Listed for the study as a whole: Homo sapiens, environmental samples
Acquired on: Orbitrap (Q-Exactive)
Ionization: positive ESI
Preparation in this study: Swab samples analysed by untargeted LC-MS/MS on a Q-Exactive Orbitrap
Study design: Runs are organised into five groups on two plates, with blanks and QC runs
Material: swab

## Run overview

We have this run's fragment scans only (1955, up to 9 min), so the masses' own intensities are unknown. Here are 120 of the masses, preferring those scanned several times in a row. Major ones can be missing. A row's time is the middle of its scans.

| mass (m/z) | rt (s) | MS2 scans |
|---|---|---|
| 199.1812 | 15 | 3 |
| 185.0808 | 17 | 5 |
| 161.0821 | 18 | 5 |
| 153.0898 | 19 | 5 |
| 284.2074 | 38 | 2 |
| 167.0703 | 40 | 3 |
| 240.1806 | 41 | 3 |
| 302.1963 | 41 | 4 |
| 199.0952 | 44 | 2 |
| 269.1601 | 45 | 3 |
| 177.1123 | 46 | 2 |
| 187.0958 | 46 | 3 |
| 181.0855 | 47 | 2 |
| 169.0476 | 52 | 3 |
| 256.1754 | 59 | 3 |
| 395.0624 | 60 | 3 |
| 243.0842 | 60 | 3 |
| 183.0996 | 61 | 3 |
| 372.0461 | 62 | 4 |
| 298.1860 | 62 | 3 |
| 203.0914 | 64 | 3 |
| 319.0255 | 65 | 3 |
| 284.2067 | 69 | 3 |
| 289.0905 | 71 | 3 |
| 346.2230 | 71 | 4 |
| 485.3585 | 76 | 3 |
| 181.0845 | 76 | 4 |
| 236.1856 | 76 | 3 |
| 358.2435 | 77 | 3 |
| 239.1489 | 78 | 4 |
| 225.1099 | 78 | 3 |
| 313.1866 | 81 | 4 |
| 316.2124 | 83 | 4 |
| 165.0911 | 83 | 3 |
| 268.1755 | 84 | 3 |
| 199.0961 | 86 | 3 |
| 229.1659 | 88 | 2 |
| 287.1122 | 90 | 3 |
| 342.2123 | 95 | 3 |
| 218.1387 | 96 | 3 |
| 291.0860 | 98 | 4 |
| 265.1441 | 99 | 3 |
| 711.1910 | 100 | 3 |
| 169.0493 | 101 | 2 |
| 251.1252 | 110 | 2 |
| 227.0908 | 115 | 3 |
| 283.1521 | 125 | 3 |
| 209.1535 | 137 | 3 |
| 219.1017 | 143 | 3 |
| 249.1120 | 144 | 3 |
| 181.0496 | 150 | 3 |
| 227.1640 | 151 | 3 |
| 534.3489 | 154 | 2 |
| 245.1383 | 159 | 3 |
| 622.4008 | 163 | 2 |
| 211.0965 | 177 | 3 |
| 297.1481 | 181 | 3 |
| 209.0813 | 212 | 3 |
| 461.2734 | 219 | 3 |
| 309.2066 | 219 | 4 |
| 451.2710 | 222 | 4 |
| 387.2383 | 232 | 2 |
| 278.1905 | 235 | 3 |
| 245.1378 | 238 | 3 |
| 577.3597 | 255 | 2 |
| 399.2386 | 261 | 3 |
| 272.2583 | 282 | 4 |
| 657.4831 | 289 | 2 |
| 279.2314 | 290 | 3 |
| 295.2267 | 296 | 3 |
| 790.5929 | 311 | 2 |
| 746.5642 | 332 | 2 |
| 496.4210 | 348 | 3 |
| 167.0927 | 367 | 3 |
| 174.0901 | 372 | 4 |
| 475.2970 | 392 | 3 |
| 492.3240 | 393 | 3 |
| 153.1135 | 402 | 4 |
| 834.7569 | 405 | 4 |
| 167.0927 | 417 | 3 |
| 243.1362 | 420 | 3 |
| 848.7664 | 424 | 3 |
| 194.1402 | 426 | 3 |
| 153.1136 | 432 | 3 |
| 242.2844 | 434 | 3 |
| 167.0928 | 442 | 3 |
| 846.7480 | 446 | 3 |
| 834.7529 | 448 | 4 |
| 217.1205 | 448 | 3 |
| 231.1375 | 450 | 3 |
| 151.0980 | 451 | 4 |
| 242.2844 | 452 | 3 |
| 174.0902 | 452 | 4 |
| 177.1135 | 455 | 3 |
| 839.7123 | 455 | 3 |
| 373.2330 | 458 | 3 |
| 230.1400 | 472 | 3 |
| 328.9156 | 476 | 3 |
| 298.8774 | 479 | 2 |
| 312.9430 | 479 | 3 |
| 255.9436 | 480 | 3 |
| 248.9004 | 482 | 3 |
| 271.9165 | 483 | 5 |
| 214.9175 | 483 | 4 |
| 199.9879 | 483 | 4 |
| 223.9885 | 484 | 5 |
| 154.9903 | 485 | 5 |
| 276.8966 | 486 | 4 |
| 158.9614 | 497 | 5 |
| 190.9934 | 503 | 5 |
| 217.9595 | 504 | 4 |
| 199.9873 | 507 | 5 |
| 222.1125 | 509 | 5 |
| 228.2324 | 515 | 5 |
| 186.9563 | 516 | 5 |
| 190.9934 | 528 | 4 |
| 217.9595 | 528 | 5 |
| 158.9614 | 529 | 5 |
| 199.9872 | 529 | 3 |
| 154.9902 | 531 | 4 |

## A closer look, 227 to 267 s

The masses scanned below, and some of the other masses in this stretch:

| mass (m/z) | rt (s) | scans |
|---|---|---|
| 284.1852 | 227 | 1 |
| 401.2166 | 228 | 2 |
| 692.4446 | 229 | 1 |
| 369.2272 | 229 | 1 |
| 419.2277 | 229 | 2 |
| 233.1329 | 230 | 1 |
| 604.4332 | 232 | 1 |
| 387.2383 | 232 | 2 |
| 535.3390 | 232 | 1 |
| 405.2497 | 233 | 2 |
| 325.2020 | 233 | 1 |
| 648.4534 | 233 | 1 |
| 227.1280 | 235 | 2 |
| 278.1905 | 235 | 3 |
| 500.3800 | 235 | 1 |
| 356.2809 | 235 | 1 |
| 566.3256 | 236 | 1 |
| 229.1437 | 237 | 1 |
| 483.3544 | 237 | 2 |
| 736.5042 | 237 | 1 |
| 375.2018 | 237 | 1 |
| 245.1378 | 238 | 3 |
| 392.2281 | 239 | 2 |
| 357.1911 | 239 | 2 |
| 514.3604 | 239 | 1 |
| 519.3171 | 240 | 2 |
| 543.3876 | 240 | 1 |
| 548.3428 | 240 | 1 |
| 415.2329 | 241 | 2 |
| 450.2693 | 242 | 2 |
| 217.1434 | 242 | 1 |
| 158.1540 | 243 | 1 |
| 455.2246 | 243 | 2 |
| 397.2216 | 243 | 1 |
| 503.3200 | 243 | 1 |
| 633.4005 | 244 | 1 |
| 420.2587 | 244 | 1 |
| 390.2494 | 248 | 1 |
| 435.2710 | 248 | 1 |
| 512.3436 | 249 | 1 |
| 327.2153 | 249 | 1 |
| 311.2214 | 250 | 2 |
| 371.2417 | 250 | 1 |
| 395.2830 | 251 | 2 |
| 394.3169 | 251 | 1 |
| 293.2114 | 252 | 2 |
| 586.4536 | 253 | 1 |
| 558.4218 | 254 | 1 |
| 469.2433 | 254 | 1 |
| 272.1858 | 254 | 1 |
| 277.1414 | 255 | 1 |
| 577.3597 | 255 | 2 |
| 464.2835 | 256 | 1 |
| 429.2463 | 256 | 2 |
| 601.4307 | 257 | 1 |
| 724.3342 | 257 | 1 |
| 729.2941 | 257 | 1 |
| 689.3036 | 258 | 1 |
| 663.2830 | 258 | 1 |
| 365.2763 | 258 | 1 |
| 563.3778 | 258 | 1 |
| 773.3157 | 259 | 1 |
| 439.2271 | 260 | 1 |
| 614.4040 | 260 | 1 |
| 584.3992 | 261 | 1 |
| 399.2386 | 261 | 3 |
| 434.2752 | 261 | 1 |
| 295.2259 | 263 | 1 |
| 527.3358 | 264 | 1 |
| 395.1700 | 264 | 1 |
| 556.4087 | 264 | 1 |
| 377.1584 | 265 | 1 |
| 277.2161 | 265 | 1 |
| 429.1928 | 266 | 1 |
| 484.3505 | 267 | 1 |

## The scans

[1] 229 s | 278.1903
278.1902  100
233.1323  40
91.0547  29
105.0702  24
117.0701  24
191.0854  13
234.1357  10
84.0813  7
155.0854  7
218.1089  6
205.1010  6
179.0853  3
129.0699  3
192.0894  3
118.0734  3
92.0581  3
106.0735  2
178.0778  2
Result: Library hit: Amitriptyline; C20H23N; [M+H]+; N(C)(C)CCC=C1c2ccccc2CCc2ccccc21.
Peaks: m/z 84.0813 C5H10N+ (loss of C15H14); m/z 91.0547 C7H7+ benzyl/tropylium; m/z 105.0702 C8H9+ (loss of C12H15N); m/z 117.0701 C9H9+ (loss of C11H15N); m/z 129.0699 C10H9+ (loss of C10H15N); m/z 155.0854 C12H11+ (loss of C8H13N); m/z 179.0853 C14H11+ (loss of C6H13N); m/z 191.0854 C15H11+ (loss of C5H13N); m/z 205.1010 C16H13+ (piece *C=C1c2ccccc2CCc2ccccc21); m/z 218.1089 C17H14+•; m/z 233.1323 C18H17+ (loss of C2H7N); m/z 278.1902 precursor

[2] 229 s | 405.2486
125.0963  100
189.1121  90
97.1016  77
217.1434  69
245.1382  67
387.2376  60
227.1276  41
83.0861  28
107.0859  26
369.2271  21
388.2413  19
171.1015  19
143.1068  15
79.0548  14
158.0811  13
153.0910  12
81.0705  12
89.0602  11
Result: Tentative composition C20H37O8+.
Peaks: m/z 79.0548 C6H7+; m/z 81.0705 C6H9+; m/z 83.0861 C6H11+; m/z 89.0602 C4H9O2+; m/z 97.1016 C7H13+; m/z 107.0859 C8H11+; m/z 125.0963 C8H13O+; m/z 143.1068 C8H15O2+; m/z 153.0910 C9H13O2+; m/z 171.1015 C9H15O3+; m/z 189.1121 C9H17O4+; m/z 217.1434 C11H21O4+ (loss of C9H16O4); m/z 227.1276 C12H19O4+ (loss of C8H18O4); m/z 245.1382 C12H21O5+ (loss of C8H16O3); m/z 369.2271 C20H33O6+ (loss of 2 H2O); m/z 387.2376 C20H35O7+ (loss of H2O)

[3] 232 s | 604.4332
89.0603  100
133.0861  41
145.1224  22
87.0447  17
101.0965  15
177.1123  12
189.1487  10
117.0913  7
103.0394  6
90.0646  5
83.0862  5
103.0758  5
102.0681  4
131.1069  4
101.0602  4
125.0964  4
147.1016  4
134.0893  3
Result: Candidate ion formulas, none certain: C32H63NO7P+ 0.72. If right, neutral C32H62NO7P, [M+H]+. Assuming C32H63NO7P+: peaks explained: 189.1487 C10H21O3+, 145.1224 C8H17O2+, 117.0913 C6H13O2+, 103.0758 C5H11O2+, 103.0394 C4H7O3+, 101.0965 C6H13O+, 87.0447 C4H7O2+, 83.0862 C6H11+.

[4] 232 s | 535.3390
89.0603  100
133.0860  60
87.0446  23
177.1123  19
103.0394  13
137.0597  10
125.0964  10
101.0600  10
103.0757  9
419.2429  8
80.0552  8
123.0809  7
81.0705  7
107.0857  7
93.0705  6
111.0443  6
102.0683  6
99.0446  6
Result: Candidate ion formulas, none certain: C27H52O8P+ 0.52. If right, neutral C27H51O8P, [M+H]+. Assuming C27H52O8P+: fragments: 137.0597 C8H9O2+, 125.0964 C8H13O+, 123.0809 C8H11O+, 111.0443 C6H7O2+, 107.0857 C8H11+, 103.0757 C5H11O2+, 103.0394 C4H7O3+, 101.0600 C5H9O2+, 99.0446 C5H7O2+, 93.0705 C7H9+, 87.0446 C4H7O2+, 81.0705 C6H9+.

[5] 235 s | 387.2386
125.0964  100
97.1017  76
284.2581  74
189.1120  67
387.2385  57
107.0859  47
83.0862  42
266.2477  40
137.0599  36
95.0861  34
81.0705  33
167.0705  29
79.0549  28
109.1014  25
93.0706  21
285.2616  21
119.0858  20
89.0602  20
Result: The ion is C20H35O7+. (p = 0.97).
Peaks: m/z 79.0549 C6H7+; m/z 81.0705 C6H9+; m/z 83.0862 C6H11+; m/z 89.0602 C4H9O2+; m/z 93.0706 C7H9+; m/z 95.0861 C7H11+; m/z 97.1017 C7H13+; m/z 107.0859 C8H11+; m/z 109.1014 C8H13+; m/z 119.0858 C9H11+; m/z 125.0964 C8H13O+; m/z 137.0599 C8H9O2+; m/z 167.0705 C9H11O3+; m/z 189.1120 C9H17O4+ (loss of C11H18O3); m/z 387.2385 precursor

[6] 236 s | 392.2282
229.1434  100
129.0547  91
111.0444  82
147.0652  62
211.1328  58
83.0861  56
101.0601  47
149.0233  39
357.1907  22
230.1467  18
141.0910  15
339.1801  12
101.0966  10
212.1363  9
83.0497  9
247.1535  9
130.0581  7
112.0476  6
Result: C18H34NO8+; most likely C18H30O8 as [M+NH4]+. No structure assigned. (p = 1.00).
Ranked candidates for C18H30O8 [M+NH4]+: 6-[6-(5-carboxypentanoyloxy)hexoxy]-6-oxohexanoic acid, O=C(O)CCCCC(=O)OCCCCCCOC(=O)CCCCC(=O)O 0.16; 6-[4-(5-carboxypentanoyloxy)hexoxy]-6-oxohexanoic acid, CCC(CCCOC(=O)CCCCC(=O)O)OC(=O)CCCCC(=O)O 0.04; CC(CCCOC(=O)CCCCC(=O)O)COC(=O)CCCCC(=O)O 0.04; 6-[5-(5-carboxypentanoyloxy)hexoxy]-6-oxohexanoic acid, CC(CCCCOC(=O)CCCCC(=O)O)OC(=O)CCCCC(=O)O 0.04; CC(CCOC(=O)CCCCC(=O)O)CCOC(=O)CCCCC(=O)O 0.03; none of these 0.69
Peaks: m/z 83.0497 C5H7O+; m/z 83.0861 C6H11+; m/z 101.0601 C5H9O2+; m/z 101.0966 C6H13O+; m/z 111.0444 C6H7O2+; m/z 129.0547 C6H9O3+; m/z 141.0910 C8H13O2+; m/z 147.0652 C6H11O4+; m/z 149.0233 C8H5O3+; m/z 211.1328 C12H19O3+ (loss of C6H15NO5); m/z 229.1434 C12H21O4+ (loss of C6H13NO4); m/z 339.1801 C18H27O6+ (loss of 2 H2O + NH3); m/z 357.1907 C18H29O7+ (loss of H2O + NH3)

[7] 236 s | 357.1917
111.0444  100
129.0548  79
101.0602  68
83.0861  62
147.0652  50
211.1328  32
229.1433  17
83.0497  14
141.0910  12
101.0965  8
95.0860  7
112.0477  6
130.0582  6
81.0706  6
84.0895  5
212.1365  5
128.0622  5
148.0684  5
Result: Appears at about the same time as scan 6, and the two masses fit one molecule, C18H30O8, as [M+NH4]+ there and [M+H-H2O]+ here. That would make the ion C18H29O7+.
Peaks: m/z 81.0706 C6H9+; m/z 83.0497 C5H7O+; m/z 83.0861 C6H11+; m/z 95.0860 C7H11+; m/z 101.0602 C5H9O2+; m/z 101.0965 C6H13O+; m/z 111.0444 C6H7O2+; m/z 129.0548 C6H9O3+; m/z 141.0910 C8H13O2+; m/z 147.0652 C6H11O4+; m/z 211.1328 C12H19O3+ (loss of C6H10O4); m/z 229.1433 C12H21O4+ (loss of C6H8O3)

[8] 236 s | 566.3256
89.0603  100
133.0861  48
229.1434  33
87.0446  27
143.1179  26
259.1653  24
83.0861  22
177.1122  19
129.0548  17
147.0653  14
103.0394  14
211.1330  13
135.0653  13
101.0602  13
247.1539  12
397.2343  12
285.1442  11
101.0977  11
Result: Fragments with one fitting formula: 143.1179 C7H15N2O+, 129.0548 C6H9O3+, 103.0394 C4H7O3+, 101.0602 C5H9O2+, 89.0603 C4H9O2+, 87.0446 C4H7O2+, 83.0861 C6H11+. Often a marker: 89.0603 (polyethylene glycol unit); isomers are possible. Candidate ion formulas, none certain: C29H48N3O6S+ 0.14.

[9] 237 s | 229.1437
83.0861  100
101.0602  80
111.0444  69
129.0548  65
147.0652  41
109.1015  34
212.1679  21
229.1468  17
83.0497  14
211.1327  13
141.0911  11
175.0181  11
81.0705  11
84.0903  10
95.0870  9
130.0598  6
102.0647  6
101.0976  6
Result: The ion is C12H21O4+. (p = 1.00).
Peaks: m/z 81.0705 C6H9+ (loss of C6H12O4); m/z 83.0497 C5H7O+ (loss of C7H14O3); m/z 83.0861 C6H11+ (loss of C6H10O4); m/z 101.0602 C5H9O2+ (loss of C7H12O2); m/z 109.1015 C8H13+ (loss of C4H8O4); m/z 111.0444 C6H7O2+ (loss of C6H14O2); m/z 129.0548 C6H9O3+ (loss of C6H12O); m/z 141.0911 C8H13O2+ (loss of C4H8O2); m/z 147.0652 C6H11O4+ (loss of C6H10); m/z 211.1327 C12H19O3+ (loss of H2O)

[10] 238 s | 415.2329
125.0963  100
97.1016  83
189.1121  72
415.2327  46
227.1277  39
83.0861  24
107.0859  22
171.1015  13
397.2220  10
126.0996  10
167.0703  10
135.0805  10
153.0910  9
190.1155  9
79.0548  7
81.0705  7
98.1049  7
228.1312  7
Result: The ion is C21H35O8+. (p = 0.94).
Peaks: m/z 79.0548 C6H7+; m/z 81.0705 C6H9+; m/z 83.0861 C6H11+; m/z 97.1016 C7H13+; m/z 107.0859 C8H11+; m/z 125.0963 C8H13O+; m/z 135.0805 C9H11O+; m/z 153.0910 C9H13O2+; m/z 167.0703 C9H11O3+; m/z 171.1015 C9H15O3+; m/z 189.1121 C9H17O4+; m/z 227.1277 C12H19O4+ (loss of C9H16O4); m/z 397.2220 C21H33O7+ (loss of H2O); m/z 415.2327 precursor

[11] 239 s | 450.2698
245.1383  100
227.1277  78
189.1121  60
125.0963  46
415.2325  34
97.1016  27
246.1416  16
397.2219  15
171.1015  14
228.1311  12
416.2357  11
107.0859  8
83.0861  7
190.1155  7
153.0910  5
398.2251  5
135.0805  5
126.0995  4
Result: Tentative composition C21H40NO9+.
Peaks: m/z 83.0861 C6H11+; m/z 97.1016 C7H13+; m/z 107.0859 C8H11+; m/z 125.0963 C8H13O+; m/z 135.0805 C9H11O+; m/z 153.0910 C9H13O2+; m/z 171.1015 C9H15O3+; m/z 189.1121 C9H17O4+; m/z 227.1277 C12H19O4+; m/z 245.1383 C12H21O5+; m/z 397.2219 C21H33O7+ (loss of 2 H2O + NH3); m/z 415.2325 C21H35O8+ (loss of H2O + NH3)

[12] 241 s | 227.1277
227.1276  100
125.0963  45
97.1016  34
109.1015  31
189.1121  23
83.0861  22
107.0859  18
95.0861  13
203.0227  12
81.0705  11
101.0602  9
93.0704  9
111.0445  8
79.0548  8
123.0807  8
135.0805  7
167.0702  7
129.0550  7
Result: The ion is C12H19O4+. Possibly formed in the source. (p = 0.99).
Peaks: m/z 79.0548 C6H7+ (loss of C6H12O4); m/z 81.0705 C6H9+ (loss of C6H10O4); m/z 83.0861 C6H11+ (loss of C6H8O4); m/z 93.0704 C7H9+ (loss of C5H10O4); m/z 95.0861 C7H11+ (loss of C5H8O4); m/z 97.1016 C7H13+ (loss of C5H6O4); m/z 101.0602 C5H9O2+ (loss of C7H10O2); m/z 107.0859 C8H11+ (loss of C4H8O4); m/z 109.1015 C8H13+ (loss of C4H6O4); m/z 111.0445 C6H7O2+ (loss of C6H12O2); m/z 123.0807 C8H11O+ (loss of C4H8O3); m/z 125.0963 C8H13O+ (loss of C4H6O3); m/z 129.0550 C6H9O3+ (loss of C6H10O); m/z 135.0805 C9H11O+ (loss of C3H8O3); m/z 167.0702 C9H11O3+ (loss of C3H8O); m/z 189.1121 C9H17O4+ (loss of C3H2); m/z 227.1276 precursor

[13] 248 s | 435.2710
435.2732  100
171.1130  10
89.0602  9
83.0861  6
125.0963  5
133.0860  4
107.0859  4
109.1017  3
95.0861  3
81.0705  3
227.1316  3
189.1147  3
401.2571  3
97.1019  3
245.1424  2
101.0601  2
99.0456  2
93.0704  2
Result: Fragments with one fitting formula: 171.1130 C8H15N2O2+, 125.0963 C8H13O+, 109.1017 C8H13+, 107.0859 C8H11+, 101.0601 C5H9O2+, 97.1019 C7H13+, 95.0861 C7H11+, 93.0704 C7H9+, 89.0602 C4H9O2+, 83.0861 C6H11+, 81.0705 C6H9+. Often a marker: 89.0602 (polyethylene glycol unit); isomers are possible.

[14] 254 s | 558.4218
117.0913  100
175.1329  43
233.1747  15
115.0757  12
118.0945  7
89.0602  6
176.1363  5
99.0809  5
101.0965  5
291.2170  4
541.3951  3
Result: [M+NH4]+ of C27H56O10; best candidate, uncertain: PPG (9), CC(O)COC(C)COC(C)COC(C)COC(C)COC(C)COC(C)COC(C)COC(C)CO. (p = 0.67). Class: Organooxygen compounds.
Ranked candidates for C27H56O10 [M+NH4]+: PPG (9), CC(O)COC(C)COC(C)COC(C)COC(C)COC(C)COC(C)COC(C)COC(C)CO 0.67; none of these 0.33
Peaks: m/z 89.0602 C4H9O2+; m/z 99.0809 C6H11O+; m/z 101.0965 C6H13O+; m/z 115.0757 C6H11O2+; m/z 117.0913 C6H13O2+; m/z 175.1329 C9H19O3+; m/z 233.1747 C12H25O4+; m/z 291.2170 C15H31O5+

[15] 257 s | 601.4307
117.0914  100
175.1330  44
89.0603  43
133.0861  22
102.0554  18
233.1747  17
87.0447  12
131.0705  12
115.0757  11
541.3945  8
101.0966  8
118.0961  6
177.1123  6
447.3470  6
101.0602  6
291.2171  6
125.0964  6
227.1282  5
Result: Fragments with one fitting formula: 131.0705 C6H11O3+, 125.0964 C8H13O+, 117.0914 C6H13O2+, 115.0757 C6H11O2+, 102.0554 C4H8NO2+, 101.0966 C6H13O+, 101.0602 C5H9O2+, 89.0603 C4H9O2+, 87.0447 C4H7O2+. Often a marker: 89.0603 (polyethylene glycol unit); isomers are possible.

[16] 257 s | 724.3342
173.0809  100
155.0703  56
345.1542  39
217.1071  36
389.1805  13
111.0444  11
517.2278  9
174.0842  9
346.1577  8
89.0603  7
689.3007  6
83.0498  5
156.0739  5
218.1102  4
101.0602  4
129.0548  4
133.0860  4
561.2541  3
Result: C32H54NO17+; most likely C32H50O17 as [M+NH4]+. No structure assigned. (p = 0.77). Class: Carboxylic acids and derivatives.
Peaks: m/z 83.0498 C5H7O+; m/z 89.0603 C4H9O2+; m/z 101.0602 C5H9O2+; m/z 111.0444 C6H7O2+; m/z 155.0703 C8H11O3+; m/z 173.0809 C8H13O4+; m/z 217.1071 C10H17O5+; m/z 345.1542 C16H25O8+; m/z 389.1805 C18H29O9+; m/z 517.2278 C24H37O12+; m/z 689.3007 C32H49O16+ (loss of H2O + NH3)

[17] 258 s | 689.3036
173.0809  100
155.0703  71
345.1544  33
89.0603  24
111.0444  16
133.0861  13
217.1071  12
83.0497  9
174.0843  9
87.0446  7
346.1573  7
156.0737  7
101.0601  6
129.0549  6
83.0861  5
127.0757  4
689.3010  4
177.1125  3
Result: Tentative composition C32H49O16+. (p = 0.68).
Peaks: m/z 83.0497 C5H7O+; m/z 83.0861 C6H11+; m/z 87.0446 C4H7O2+; m/z 89.0603 C4H9O2+; m/z 101.0601 C5H9O2+; m/z 111.0444 C6H7O2+; m/z 127.0757 C7H11O2+; m/z 129.0549 C6H9O3+; m/z 155.0703 C8H11O3+; m/z 173.0809 C8H13O4+; m/z 217.1071 C10H17O5+; m/z 345.1544 C16H25O8+; m/z 689.3010 precursor

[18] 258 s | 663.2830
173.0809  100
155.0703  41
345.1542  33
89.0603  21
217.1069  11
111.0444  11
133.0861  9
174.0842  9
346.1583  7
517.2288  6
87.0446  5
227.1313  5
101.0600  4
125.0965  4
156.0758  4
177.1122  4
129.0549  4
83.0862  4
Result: Fragments with one fitting formula: 155.0703 C8H11O3+, 111.0444 C6H7O2+, 89.0603 C4H9O2+, 87.0446 C4H7O2+. Often a marker: 89.0603 (polyethylene glycol unit); isomers are possible. Candidate ion formulas, none certain: C25H47N2O18+ 0.09.

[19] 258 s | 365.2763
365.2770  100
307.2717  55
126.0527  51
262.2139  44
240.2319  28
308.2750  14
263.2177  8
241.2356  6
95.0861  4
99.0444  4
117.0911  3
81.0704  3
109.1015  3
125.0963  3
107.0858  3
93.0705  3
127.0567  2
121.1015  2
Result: Likely Lauramidopropyl betaine, CCCCCCCCCCCC(=O)NCCC[N+](C)(C)CC(=O)[O-] or a close isomer (C19H38N2O3, [M+Na]+). (p = 0.84).
Peaks: m/z 81.0704 C6H9+; m/z 93.0705 C7H9+; m/z 95.0861 C7H11+; m/z 99.0444 C5H7O2+; m/z 107.0858 C8H11+; m/z 109.1015 C8H13+; m/z 117.0911 C6H13O2+; m/z 125.0963 C8H13O+; m/z 126.0527 C4H9NNaO2+; m/z 240.2319 C15H30NO+ (loss of C4H8NNaO2); m/z 262.2139 C15H29NNaO+ (loss of C4H9NO2); m/z 307.2717 C17H36N2NaO+ (loss of C2H2O2); m/z 365.2770 precursor

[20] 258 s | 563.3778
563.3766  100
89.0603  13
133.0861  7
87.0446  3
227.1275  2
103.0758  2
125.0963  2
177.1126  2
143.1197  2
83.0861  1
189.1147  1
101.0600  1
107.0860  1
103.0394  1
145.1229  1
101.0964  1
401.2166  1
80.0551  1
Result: Elutes with scan 14, and the two masses fit one molecule, C27H56O10, as [M+NH4]+ there and [M+Na]+ here. The ion is then C27H56NaO10+.
Peaks: m/z 83.0861 C6H11+; m/z 87.0446 C4H7O2+; m/z 89.0603 C4H9O2+; m/z 101.0600 C5H9O2+; m/z 101.0964 C6H13O+; m/z 103.0394 C4H7O3+; m/z 103.0758 C5H11O2+; m/z 107.0860 C8H11+; m/z 125.0963 C8H13O+; m/z 145.1229 C8H17O2+; m/z 177.1126 C8H17O4+; m/z 227.1275 C12H19O4+; m/z 563.3766 precursor

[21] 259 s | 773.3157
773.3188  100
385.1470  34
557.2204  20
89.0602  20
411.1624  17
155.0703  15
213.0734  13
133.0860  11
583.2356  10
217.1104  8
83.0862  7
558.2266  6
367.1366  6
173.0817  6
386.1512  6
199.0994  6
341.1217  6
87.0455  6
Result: Tentative composition C34H54NaO18+. (p = 0.69).
Ranked candidates for C34H54O18 [M+Na]+: O=C(CCCCC(=O)OCCOC(=O)CCCCC(=O)OCCOC(=O)CCCCC(=O)OCCOC(=O)CCCCC(=O)OCCO)OCCO (in silico) 0.10; none of these 0.90
Peaks: m/z 83.0862 C6H11+; m/z 89.0602 C4H9O2+; m/z 155.0703 C8H11O3+; m/z 173.0817 C8H13O4+; m/z 213.0734 C8H14NaO5+; m/z 341.1217 C14H22NaO8+; m/z 367.1366 C16H24NaO8+; m/z 385.1470 C16H26NaO9+; m/z 411.1624 C18H28NaO9+; m/z 557.2204 C24H38NaO13+; m/z 583.2356 C26H40NaO13+ (loss of C8H14O5); m/z 773.3188 precursor

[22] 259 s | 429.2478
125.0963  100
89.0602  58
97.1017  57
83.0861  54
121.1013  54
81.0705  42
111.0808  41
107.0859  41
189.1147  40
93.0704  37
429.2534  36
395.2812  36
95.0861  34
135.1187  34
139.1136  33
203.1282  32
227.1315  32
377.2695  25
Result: The ion is C22H37O8+. (p = 0.98).
Peaks: m/z 81.0705 C6H9+; m/z 83.0861 C6H11+; m/z 89.0602 C4H9O2+; m/z 93.0704 C7H9+; m/z 95.0861 C7H11+; m/z 97.1017 C7H13+; m/z 107.0859 C8H11+; m/z 111.0808 C7H11O+; m/z 121.1013 C9H13+; m/z 125.0963 C8H13O+; m/z 203.1282 C10H19O4+; m/z 429.2534 precursor

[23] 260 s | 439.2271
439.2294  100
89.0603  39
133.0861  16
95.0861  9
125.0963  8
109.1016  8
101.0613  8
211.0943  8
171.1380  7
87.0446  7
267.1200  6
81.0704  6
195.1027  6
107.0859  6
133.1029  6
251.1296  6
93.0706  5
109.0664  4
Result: Fragments with one fitting formula: 125.0963 C8H13O+, 109.1016 C8H13+, 107.0859 C8H11+, 95.0861 C7H11+, 93.0706 C7H9+, 89.0603 C4H9O2+, 87.0446 C4H7O2+, 81.0704 C6H9+. Often a marker: 89.0603 (polyethylene glycol unit); isomers are possible.

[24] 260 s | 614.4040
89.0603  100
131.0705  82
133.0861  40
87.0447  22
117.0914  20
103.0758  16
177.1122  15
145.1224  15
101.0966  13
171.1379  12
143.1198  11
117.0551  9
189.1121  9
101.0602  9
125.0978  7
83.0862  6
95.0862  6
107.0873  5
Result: Tentative composition C36H56NO7+. The call may need more than this one scan. (p = 0.52).
Peaks: m/z 83.0862 C6H11+; m/z 87.0447 C4H7O2+; m/z 95.0862 C7H11+; m/z 101.0602 C5H9O2+; m/z 101.0966 C6H13O+; m/z 103.0758 C5H11O2+; m/z 117.0551 C5H9O3+; m/z 117.0914 C6H13O2+; m/z 131.0705 C6H11O3+; m/z 145.1224 C8H17O2+; m/z 171.1379 C10H19O2+; m/z 189.1121 C9H17O4+

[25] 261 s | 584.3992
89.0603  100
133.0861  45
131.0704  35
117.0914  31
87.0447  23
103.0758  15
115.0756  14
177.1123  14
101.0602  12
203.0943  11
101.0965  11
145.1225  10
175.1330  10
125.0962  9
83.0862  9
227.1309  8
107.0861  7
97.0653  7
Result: Tentative composition C28H58NO11+. The call may need more than this one scan. (p = 0.59).
Peaks: m/z 83.0862 C6H11+; m/z 87.0447 C4H7O2+; m/z 89.0603 C4H9O2+; m/z 97.0653 C6H9O+; m/z 101.0602 C5H9O2+; m/z 101.0965 C6H13O+; m/z 103.0758 C5H11O2+; m/z 107.0861 C8H11+; m/z 115.0756 C6H11O2+; m/z 117.0914 C6H13O2+; m/z 125.0962 C8H13O+; m/z 131.0704 C6H11O3+; m/z 145.1225 C8H17O2+; m/z 175.1330 C9H19O3+; m/z 177.1123 C8H17O4+; m/z 203.0943 C12H13NO2+•

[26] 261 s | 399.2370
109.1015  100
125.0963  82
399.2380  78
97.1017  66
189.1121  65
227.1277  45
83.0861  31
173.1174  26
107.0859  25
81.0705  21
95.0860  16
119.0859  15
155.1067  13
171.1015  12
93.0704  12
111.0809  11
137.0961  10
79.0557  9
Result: C21H35O7+; most likely C21H34O7 as [M+H]+. No structure assigned. (p = 0.72).
Peaks: m/z 81.0705 C6H9+; m/z 83.0861 C6H11+; m/z 93.0704 C7H9+; m/z 95.0860 C7H11+; m/z 97.1017 C7H13+; m/z 107.0859 C8H11+; m/z 109.1015 C8H13+; m/z 111.0809 C7H11O+; m/z 119.0859 C9H11+; m/z 125.0963 C8H13O+; m/z 137.0961 C9H13O+; m/z 155.1067 C9H15O2+; m/z 171.1015 C9H15O3+; m/z 173.1174 C9H17O3+; m/z 189.1121 C9H17O4+; m/z 227.1277 C12H19O4+ (loss of C9H16O3); m/z 399.2380 precursor

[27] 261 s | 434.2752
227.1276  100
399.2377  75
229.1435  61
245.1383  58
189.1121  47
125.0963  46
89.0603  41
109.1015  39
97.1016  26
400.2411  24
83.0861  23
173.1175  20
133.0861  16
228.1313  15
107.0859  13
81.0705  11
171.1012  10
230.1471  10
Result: C21H40NO8+; most likely C21H36O8 as [M+NH4]+. No structure assigned. (p = 0.98).
Peaks: m/z 81.0705 C6H9+; m/z 83.0861 C6H11+; m/z 89.0603 C4H9O2+; m/z 97.1016 C7H13+; m/z 107.0859 C8H11+; m/z 109.1015 C8H13+; m/z 125.0963 C8H13O+; m/z 171.1012 C9H15O3+; m/z 173.1175 C9H17O3+; m/z 189.1121 C9H17O4+; m/z 227.1276 C12H19O4+; m/z 229.1435 C12H21O4+; m/z 245.1383 C12H21O5+ (loss of C9H19NO3); m/z 399.2377 C21H35O7+ (loss of H2O + NH3)

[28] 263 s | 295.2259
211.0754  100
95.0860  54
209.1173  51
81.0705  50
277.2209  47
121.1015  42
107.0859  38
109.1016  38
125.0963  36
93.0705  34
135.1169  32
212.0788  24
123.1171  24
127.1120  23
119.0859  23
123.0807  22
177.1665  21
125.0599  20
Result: C18H31O3+; most likely C18H30O3 as [M+H]+. No structure assigned. (p = 0.96).
Peaks: m/z 81.0705 C6H9+; m/z 93.0705 C7H9+; m/z 95.0860 C7H11+; m/z 107.0859 C8H11+ (loss of C10H20O3); m/z 109.1016 C8H13+ (loss of C10H18O3); m/z 119.0859 C9H11+ (loss of C9H20O3); m/z 121.1015 C9H13+ (loss of C9H18O3); m/z 123.0807 C8H11O+ (loss of C10H20O2); m/z 123.1171 C9H15+ (loss of C9H16O3); m/z 125.0599 C7H9O2+ (loss of C11H22O); m/z 125.0963 C8H13O+ (loss of C10H18O2); m/z 127.1120 C8H15O+ (loss of C10H16O2); m/z 135.1169 C10H15+ (loss of C8H16O3); m/z 209.1173 C12H17O3+ (loss of C6H14)

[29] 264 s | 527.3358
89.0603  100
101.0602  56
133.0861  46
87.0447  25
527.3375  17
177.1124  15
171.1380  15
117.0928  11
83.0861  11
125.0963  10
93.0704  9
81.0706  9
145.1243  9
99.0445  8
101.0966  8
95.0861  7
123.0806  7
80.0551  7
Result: C30H48NaO6+; most likely C30H48O6 as [M+Na]+. No structure assigned. A better scan would help confirm this. (p = 0.89).
Peaks: m/z 81.0706 C6H9+; m/z 83.0861 C6H11+; m/z 87.0447 C4H7O2+; m/z 93.0704 C7H9+; m/z 95.0861 C7H11+; m/z 99.0445 C5H7O2+; m/z 101.0602 C5H9O2+; m/z 101.0966 C6H13O+; m/z 123.0806 C8H11O+; m/z 125.0963 C8H13O+; m/z 171.1380 C10H19O2+; m/z 527.3375 precursor

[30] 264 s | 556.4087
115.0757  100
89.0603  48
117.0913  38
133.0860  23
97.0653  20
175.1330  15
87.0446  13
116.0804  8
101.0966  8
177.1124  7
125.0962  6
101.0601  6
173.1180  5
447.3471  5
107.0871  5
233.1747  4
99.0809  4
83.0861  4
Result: Fragments with one fitting formula: 173.1180 C9H17O3+, 125.0962 C8H13O+, 117.0913 C6H13O2+, 115.0757 C6H11O2+, 101.0966 C6H13O+, 101.0601 C5H9O2+, 97.0653 C6H9O+, 89.0603 C4H9O2+, 87.0446 C4H7O2+. Often a marker: 89.0603 (polyethylene glycol unit); isomers are possible.

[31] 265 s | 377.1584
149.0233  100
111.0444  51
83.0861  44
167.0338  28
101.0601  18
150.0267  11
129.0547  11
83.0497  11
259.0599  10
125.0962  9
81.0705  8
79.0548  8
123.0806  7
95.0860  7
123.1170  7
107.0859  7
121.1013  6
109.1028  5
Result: Tentative composition C20H25O7+. This ion alone may not settle the call. (p = 0.84).
Peaks: m/z 79.0548 C6H7+; m/z 81.0705 C6H9+; m/z 83.0497 C5H7O+; m/z 83.0861 C6H11+; m/z 95.0860 C7H11+; m/z 101.0601 C5H9O2+; m/z 107.0859 C8H11+; m/z 111.0444 C6H7O2+; m/z 121.1013 C9H13+; m/z 123.0806 C8H11O+; m/z 123.1170 C9H15+; m/z 125.0962 C8H13O+; m/z 129.0547 C6H9O3+; m/z 149.0233 C8H5O3+; m/z 167.0338 C8H7O4+; m/z 259.0599 C14H11O5+ (loss of C6H14O2)

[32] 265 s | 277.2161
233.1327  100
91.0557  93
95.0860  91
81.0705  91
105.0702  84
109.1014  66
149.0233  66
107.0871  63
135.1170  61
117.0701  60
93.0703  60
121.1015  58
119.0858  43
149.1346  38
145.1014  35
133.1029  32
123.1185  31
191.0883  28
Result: Appears at about the same time as scan 28, and the two masses fit one molecule, C18H30O3, as [M+H]+ there and [M+H-H2O]+ here. Going by this scan only: Fragments with one fitting formula: 145.1014 C11H13+, 135.1170 C10H15+, 121.1015 C9H13+, 119.0858 C9H11+, 117.0701 C9H9+, 109.1014 C8H13+, 105.0702 C8H9+, 95.0860 C7H11+, 93.0703 C7H9+, 81.0705 C6H9+.

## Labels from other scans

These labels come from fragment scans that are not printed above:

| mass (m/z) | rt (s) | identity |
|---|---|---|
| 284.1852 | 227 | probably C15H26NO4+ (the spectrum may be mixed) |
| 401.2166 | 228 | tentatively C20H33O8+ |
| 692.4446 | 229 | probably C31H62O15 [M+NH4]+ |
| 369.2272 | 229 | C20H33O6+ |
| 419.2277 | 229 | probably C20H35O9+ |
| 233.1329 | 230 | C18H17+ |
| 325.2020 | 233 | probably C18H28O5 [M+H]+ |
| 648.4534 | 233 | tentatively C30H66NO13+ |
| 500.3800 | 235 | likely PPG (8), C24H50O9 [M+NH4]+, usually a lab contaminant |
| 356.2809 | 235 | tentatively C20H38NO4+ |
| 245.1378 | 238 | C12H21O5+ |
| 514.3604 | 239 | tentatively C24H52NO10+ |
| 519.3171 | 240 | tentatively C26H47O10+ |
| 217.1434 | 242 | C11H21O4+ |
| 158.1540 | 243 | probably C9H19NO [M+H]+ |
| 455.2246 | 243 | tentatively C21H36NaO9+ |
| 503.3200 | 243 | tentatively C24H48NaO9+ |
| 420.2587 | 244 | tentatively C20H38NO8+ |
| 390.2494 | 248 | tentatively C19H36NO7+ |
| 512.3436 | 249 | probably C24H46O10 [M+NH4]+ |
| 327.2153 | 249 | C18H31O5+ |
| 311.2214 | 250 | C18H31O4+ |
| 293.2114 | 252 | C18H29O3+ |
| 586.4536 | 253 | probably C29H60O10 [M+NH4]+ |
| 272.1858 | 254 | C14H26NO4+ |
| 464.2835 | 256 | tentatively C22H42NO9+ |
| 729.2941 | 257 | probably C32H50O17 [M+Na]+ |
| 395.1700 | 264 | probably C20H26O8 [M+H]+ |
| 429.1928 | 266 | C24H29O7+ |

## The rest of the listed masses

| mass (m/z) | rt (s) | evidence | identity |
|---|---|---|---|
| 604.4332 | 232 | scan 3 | unassigned |
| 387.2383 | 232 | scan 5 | C20H35O7+ |
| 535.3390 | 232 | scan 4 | unassigned |
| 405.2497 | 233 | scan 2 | tentatively C20H37O8+ |
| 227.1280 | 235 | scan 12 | C12H19O4+ |
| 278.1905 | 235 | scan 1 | putatively Amitriptyline, C20H23N [M+H]+ |
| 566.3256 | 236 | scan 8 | unassigned |
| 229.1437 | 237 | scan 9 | C12H21O4+ |
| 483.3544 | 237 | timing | probably [M+H]+ of the molecule that gives 500.3800 (likely PPG (8)), usually a lab contaminant |
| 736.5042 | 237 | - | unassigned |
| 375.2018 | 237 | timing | probably [M+H]+ of the molecule that gives 392.2281 (C18H30O8) |
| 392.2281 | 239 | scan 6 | probably C18H30O8 [M+NH4]+ |
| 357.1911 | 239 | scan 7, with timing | probably [M+H-H2O]+ of the molecule that gives 392.2281 (C18H30O8) |
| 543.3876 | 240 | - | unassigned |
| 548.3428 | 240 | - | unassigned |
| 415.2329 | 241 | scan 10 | C21H35O8+ |
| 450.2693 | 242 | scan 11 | tentatively C21H40NO9+ |
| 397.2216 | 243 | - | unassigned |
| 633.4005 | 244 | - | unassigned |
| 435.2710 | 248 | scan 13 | unassigned |
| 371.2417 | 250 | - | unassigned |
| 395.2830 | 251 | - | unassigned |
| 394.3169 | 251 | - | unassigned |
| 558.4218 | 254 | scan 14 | tentatively PPG (9), C27H56O10 [M+NH4]+, usually a lab contaminant |
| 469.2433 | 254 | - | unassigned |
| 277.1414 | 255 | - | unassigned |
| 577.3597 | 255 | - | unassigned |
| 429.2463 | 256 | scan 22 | C22H37O8+ |
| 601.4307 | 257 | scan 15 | unassigned |
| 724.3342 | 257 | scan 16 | probably C32H50O17 [M+NH4]+ |
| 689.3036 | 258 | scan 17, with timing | probably [M+H-H2O]+ of the molecule that gives 729.2941 (C32H50O17) |
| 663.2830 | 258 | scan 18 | unassigned |
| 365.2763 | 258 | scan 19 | likely Lauramidopropyl betaine or an isomer, C19H38N2O3 [M+Na]+, usually a lab contaminant |
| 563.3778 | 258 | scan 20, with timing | probably [M+Na]+ of the molecule that gives 558.4218 (tentatively PPG (9)), usually a lab contaminant |
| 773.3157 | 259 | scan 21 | tentatively C34H54NaO18+ |
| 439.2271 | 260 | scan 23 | unassigned |
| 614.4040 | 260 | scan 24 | tentatively C36H56NO7+ |
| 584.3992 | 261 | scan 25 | tentatively C28H58NO11+ |
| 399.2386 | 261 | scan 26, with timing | probably [M+H-H2O]+ of the molecule that gives 434.2752 (C21H36O8) |
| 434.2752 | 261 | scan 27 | probably C21H36O8 [M+NH4]+ |
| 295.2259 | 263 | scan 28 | probably C18H30O3 [M+H]+ |
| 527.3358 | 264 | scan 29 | probably C30H48O6 [M+Na]+ |
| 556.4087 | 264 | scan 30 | unassigned |
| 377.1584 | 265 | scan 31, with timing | probably [M+H-H2O]+ of the molecule that gives 395.1700 (C20H26O8) |
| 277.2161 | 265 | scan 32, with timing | probably [M+H-H2O]+ of the molecule that gives 295.2259 (C18H30O3) |
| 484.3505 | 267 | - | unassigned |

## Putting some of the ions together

- At 235 s, 2 masses probably come from one molecule, likely PPG (8) (C24H50O9), usually a lab contaminant: 500.3800 [M+NH4]+ and 483.3544 [M+H]+.
- At 239 s, 3 masses probably come from one molecule, C18H30O8: 392.2281 [M+NH4]+, 375.2018 [M+H]+ and 357.1911 [M+H-H2O]+.
- At 254 s, 2 masses probably come from one molecule, tentatively PPG (9) (C27H56O10), usually a lab contaminant: 558.4218 [M+NH4]+ and 563.3778 [M+Na]+.
- At 257 s, 2 masses probably come from one molecule, C32H50O17: 729.2941 [M+Na]+ and 689.3036 [M+H-H2O]+.
- At 261 s, 2 masses probably come from one molecule, C21H36O8: 434.2752 [M+NH4]+ and 399.2386 [M+H-H2O]+.
- At 263 s, 2 masses probably come from one molecule, C18H30O3: 295.2259 [M+H]+ and 277.2161 [M+H-H2O]+.
- At 264 s, 2 masses probably come from one molecule, C20H26O8: 395.1700 [M+H]+ and 377.1584 [M+H-H2O]+.